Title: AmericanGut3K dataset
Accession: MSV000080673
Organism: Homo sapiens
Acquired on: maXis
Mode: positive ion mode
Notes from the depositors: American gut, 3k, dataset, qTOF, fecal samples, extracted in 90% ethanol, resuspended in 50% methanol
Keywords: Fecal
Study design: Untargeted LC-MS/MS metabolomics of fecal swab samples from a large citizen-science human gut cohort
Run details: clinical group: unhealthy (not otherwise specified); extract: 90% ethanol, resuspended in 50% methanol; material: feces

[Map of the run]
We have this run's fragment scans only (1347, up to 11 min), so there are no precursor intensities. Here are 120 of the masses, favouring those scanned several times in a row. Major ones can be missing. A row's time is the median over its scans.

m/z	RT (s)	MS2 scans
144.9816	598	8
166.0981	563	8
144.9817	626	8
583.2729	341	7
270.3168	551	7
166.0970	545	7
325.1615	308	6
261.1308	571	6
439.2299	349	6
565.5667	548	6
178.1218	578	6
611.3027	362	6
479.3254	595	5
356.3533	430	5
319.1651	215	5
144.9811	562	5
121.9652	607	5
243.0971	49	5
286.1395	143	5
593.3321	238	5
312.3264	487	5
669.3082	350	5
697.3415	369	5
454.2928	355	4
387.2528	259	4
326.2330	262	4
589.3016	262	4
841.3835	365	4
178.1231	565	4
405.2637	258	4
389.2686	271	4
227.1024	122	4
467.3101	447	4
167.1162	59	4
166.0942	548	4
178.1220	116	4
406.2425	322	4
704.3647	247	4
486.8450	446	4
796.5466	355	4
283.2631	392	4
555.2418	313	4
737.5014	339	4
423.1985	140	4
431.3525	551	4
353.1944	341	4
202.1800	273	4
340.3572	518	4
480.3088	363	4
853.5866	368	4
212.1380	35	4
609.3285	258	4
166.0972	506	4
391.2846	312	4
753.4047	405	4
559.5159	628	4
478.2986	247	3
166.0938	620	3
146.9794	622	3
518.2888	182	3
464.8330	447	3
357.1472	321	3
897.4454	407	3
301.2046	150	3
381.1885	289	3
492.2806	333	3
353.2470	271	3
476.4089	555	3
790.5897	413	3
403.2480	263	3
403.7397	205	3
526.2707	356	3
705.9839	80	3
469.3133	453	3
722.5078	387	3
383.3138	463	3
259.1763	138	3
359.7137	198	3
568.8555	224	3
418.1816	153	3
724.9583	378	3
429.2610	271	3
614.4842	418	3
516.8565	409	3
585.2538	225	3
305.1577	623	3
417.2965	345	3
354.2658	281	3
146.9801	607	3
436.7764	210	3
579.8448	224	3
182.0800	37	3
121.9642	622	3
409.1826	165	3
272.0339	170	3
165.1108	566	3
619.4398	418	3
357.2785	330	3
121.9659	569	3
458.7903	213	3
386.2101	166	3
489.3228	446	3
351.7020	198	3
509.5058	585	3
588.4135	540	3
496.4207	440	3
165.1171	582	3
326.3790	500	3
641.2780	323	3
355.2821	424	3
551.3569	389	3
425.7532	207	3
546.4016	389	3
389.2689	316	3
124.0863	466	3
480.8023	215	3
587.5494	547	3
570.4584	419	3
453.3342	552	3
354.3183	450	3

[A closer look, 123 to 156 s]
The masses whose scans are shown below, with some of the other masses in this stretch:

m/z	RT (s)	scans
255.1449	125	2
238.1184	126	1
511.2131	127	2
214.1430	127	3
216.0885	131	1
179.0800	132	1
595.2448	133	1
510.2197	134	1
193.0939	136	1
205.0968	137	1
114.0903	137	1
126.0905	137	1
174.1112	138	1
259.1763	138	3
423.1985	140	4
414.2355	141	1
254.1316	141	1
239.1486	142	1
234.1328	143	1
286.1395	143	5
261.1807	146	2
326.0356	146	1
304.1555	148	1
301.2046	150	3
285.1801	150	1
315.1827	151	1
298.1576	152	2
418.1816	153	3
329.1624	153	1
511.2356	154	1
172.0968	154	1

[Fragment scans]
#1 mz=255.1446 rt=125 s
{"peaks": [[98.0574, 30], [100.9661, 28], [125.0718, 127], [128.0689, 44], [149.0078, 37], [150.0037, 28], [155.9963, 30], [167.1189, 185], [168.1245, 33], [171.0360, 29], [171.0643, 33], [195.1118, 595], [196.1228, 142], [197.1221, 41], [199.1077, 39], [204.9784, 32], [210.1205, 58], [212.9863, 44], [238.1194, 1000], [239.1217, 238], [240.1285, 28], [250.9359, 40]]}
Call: Ion formula probably C11H19N4O3+. A better scan would help confirm this.
Fragment ions:
  195.1118 C10H15N2O2+
  238.1194 C11H16N3O3+

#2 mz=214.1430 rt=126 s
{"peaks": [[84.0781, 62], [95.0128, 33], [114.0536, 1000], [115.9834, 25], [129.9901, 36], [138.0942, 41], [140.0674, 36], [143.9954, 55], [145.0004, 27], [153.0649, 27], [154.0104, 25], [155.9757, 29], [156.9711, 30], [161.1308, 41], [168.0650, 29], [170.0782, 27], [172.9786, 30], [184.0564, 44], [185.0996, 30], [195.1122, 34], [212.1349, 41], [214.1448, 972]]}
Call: Composition C11H20NO3+; not identified further. A better scan would help confirm this.

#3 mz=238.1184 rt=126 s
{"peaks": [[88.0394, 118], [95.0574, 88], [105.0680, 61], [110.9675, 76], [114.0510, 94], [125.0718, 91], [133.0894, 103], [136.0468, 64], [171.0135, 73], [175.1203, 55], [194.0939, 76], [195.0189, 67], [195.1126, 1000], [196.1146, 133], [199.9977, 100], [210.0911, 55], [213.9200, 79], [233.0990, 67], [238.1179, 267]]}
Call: Ion formula probably C11H16N3O3+. This ion alone may not settle the call.
Fragment ions:
  88.0394 C3H6NO2+
  195.1126 C10H15N2O2+
  238.1179 precursor

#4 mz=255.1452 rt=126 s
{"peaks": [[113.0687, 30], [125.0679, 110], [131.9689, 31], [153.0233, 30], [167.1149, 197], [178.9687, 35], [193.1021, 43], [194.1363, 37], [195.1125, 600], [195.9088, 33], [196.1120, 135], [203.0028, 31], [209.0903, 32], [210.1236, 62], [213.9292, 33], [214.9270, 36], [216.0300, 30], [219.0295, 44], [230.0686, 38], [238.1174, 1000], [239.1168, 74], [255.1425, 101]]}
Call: Likely formula C11H18N4O3 ([M+H]+, ion C11H19N4O3+). A better scan would help confirm this.
Fragment ions:
  195.1125 C10H15N2O2+
  210.1236 C10H16N3O2+
  238.1174 C11H16N3O3+
  255.1425 precursor
Structure candidates for C11H18N4O3 [M+H]+, most likely first:
  0.20 NC(=O)NCCCC1NC(=O)C2CCCN2C1=O (in silico)
  0.80 not listed

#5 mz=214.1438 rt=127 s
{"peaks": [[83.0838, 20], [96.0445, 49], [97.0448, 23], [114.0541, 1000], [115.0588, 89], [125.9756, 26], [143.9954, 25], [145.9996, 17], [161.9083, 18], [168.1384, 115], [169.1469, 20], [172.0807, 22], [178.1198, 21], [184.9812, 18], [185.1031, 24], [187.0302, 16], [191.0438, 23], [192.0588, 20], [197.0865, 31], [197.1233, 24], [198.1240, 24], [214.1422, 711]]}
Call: Likely formula C11H19NO3 ([M+H]+, ion C11H20NO3+). A better scan would help confirm this.
Fragment ions:
  96.0445 C5H6NO+
  114.0541 C5H8NO2+
  168.1384 C10H18NO+
  214.1422 precursor

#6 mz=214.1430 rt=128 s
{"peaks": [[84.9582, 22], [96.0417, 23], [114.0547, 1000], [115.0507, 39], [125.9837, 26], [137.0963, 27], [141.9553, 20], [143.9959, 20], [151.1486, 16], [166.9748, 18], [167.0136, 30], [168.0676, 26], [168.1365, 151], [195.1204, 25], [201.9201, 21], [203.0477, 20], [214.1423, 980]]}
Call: Likely formula C11H19NO3 ([M+H]+, ion C11H20NO3+). A better scan would help confirm this.
Fragment ions:
  114.0547 C5H8NO2+
  214.1423 precursor

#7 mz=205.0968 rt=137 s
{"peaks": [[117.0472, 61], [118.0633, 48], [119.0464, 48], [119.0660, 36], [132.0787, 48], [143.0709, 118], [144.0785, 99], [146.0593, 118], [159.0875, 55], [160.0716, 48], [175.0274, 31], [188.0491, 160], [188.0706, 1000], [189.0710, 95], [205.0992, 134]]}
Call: [M+H]+ of C11H12N2O2, probably Tryptophan, NC(Cc1c[nH]c2ccccc12)C(=O)O. Likely class: Indoles and derivatives. A better scan would help confirm this.
Fragment ions:
  146.0593 C9H8NO+
  188.0706 C11H10NO2+
Structure candidates for C11H12N2O2 [M+H]+, most likely first:
  0.87 Tryptophan, NC(Cc1c[nH]c2ccccc12)C(=O)O
  0.13 not listed

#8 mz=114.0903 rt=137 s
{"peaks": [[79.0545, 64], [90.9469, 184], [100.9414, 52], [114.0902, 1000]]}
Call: Reads as inorganic or metal-containing ion. A better scan would help confirm this.

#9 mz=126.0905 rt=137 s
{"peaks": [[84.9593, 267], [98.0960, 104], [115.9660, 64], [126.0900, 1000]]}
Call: Ion formula probably C7H12NO+. A better scan would help confirm this.

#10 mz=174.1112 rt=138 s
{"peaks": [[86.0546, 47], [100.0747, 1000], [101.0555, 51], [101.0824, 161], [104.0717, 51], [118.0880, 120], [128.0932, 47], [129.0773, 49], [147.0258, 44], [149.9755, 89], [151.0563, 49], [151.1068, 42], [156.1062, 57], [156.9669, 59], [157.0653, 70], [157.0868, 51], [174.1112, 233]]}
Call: Likely formula C8H15NO3 ([M+H]+, ion C8H16NO3+). A better scan would help confirm this.
Fragment ions:
  100.0747 C5H10NO+
  174.1112 precursor

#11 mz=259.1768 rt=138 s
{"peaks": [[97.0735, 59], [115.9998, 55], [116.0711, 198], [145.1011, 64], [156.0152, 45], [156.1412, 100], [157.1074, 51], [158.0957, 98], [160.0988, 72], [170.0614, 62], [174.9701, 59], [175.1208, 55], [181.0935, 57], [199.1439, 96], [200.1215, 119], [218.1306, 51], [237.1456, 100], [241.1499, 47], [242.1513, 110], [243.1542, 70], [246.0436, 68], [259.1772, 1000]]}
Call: Ion formula probably C11H23N4O3+.

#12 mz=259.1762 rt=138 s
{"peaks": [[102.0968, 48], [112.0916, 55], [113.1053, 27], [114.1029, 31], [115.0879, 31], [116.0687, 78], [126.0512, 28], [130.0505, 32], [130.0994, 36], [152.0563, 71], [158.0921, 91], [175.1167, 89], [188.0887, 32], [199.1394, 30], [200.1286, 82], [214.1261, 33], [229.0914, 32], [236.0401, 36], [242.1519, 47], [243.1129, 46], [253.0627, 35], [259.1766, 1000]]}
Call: Likely formula C11H22N4O3 ([M+H]+, ion C11H23N4O3+).

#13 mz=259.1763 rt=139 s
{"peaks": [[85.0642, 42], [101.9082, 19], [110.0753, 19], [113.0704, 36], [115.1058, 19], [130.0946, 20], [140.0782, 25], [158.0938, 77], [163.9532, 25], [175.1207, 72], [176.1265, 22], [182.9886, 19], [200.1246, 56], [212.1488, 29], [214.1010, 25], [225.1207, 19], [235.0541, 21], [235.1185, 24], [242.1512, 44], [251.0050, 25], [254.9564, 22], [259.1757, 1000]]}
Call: Likely formula C11H22N4O3 ([M+H]+, ion C11H23N4O3+).

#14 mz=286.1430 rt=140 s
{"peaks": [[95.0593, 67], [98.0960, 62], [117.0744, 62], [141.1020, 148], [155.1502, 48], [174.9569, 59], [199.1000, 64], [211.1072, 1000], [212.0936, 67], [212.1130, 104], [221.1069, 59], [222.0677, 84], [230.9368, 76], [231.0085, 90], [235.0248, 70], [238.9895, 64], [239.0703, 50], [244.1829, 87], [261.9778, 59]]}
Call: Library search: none. Formula: undetermined. Small ions: 98.0960 C6H12N+, 95.0593 C5H7N2+.

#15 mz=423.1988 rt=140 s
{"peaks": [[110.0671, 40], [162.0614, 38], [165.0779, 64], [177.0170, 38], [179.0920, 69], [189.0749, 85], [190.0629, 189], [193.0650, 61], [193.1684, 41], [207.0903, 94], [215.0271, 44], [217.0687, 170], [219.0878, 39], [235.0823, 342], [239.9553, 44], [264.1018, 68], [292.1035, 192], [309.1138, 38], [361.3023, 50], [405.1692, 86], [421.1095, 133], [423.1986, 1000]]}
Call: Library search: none. Formula: undetermined.

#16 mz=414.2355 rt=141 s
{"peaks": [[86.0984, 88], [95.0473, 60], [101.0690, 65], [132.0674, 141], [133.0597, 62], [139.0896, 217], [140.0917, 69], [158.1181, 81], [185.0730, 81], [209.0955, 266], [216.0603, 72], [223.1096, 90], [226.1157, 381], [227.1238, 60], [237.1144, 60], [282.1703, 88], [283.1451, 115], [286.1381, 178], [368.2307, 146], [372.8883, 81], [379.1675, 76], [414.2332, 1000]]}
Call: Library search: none. Formula: undetermined. Losses from the precursor: CH2O2 to 368.2307. Small ions: 158.1181 C8H16NO2+.

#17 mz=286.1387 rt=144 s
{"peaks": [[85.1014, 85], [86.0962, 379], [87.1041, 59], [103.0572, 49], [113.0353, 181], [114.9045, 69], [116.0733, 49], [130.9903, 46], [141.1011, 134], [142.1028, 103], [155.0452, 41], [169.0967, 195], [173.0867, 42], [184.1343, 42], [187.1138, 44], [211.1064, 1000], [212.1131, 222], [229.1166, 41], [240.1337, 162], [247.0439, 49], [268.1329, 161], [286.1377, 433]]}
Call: Likely formula C12H19N3O5 ([M+H]+, ion C12H20N3O5+).
Fragment ions:
  85.1014 C6H13+
  86.0962 C5H12N+
  113.0353 C4H5N2O2+
  141.1011 C7H13N2O+
  155.0452 C6H7N2O3+
  169.0967 C8H13N2O2+
  211.1064 C10H15N2O3+
  229.1166 C10H17N2O4+
  240.1337 C11H18N3O3+
  286.1377 precursor

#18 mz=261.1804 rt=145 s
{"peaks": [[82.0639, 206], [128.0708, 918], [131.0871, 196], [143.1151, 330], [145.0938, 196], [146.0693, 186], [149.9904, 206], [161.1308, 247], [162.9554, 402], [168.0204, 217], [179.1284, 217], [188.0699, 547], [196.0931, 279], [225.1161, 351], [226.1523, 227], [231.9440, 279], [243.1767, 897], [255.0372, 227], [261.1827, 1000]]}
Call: Ion formula probably C12H25N2O4+. A better scan would help confirm this.

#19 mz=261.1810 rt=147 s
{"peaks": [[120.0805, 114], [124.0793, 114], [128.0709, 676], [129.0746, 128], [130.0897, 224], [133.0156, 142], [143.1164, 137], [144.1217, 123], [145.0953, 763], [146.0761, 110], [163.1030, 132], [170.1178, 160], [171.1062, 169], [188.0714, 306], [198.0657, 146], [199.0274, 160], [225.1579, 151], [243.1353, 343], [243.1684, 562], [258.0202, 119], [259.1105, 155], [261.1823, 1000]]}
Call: Likely formula C12H24N2O4 ([M+H]+, ion C12H25N2O4+).

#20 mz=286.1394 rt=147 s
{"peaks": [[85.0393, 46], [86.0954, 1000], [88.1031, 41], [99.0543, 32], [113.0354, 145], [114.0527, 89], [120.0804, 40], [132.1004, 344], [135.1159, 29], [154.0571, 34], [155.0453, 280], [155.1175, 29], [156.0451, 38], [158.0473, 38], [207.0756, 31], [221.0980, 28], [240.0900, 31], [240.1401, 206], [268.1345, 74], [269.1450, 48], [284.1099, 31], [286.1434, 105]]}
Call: Likely formula C12H19N3O5 ([M+H]+, ion C12H20N3O5+).
Fragment ions:
  85.0393 C3H5N2O+
  86.0954 C5H12N+
  120.0804 C8H10N+
  155.0453 C6H7N2O3+
Structure candidates for C12H19N3O5 [M+H]+, most likely first:
  0.25 CC(C)CC(NC(=O)CCC1NC(=O)NC1=O)C(=O)O
  0.75 not listed

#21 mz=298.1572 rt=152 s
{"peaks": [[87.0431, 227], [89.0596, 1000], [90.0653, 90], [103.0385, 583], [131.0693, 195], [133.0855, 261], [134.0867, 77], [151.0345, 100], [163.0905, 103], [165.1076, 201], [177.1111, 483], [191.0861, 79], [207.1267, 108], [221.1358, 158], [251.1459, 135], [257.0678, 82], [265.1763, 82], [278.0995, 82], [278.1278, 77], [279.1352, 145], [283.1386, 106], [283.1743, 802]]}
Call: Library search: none. Formula: undetermined. Small ions: 89.0596 C4H9O2+, 87.0431 C4H7O2+. Commonly read as 89.0596 (polyethylene glycol unit), though other structures fit.

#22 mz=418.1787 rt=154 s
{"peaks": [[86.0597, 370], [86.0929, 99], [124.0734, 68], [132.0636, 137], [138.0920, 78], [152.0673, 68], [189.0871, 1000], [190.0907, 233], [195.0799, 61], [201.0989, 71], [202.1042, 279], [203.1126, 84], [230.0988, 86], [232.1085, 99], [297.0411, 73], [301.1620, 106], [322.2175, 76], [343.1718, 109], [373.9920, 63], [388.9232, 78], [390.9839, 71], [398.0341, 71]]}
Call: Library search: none. Formula: undetermined. Small ions: 138.0920 C8H12NO+, 86.0597 C4H8NO+.

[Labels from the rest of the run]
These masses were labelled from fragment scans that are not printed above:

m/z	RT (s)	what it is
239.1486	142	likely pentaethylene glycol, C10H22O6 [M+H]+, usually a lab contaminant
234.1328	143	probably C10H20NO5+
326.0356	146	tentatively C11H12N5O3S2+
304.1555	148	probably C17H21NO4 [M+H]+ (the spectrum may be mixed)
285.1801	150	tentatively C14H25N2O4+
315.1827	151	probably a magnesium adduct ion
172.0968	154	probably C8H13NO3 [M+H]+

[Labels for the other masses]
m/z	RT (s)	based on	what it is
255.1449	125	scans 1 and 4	probably C11H18N4O3 [M+H]+
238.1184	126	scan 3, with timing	probably [M+H-NH3]+ of the molecule that gives 255.1449 (C11H18N4O3)
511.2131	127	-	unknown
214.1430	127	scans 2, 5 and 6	probably C11H19NO3 [M+H]+
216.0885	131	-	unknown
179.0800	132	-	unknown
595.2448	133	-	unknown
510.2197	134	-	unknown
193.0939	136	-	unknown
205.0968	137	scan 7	likely Tryptophan, C11H12N2O2 [M+H]+
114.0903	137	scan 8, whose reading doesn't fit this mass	unknown
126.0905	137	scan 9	tentatively C7H12NO+
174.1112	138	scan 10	probably C8H15NO3 [M+H]+
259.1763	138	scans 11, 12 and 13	probably C11H22N4O3 [M+H]+
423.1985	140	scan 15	unknown
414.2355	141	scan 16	unknown
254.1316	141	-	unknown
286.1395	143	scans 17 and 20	probably C12H19N3O5 [M+H]+
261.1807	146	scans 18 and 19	probably C12H24N2O4 [M+H]+
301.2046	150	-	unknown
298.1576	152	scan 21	unknown
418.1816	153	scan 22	unknown
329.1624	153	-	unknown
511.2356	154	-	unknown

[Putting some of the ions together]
- At 125 s, 2 masses probably come from one molecule, C11H18N4O3: 255.1449 [M+H]+ and 238.1184 [M+H-NH3]+.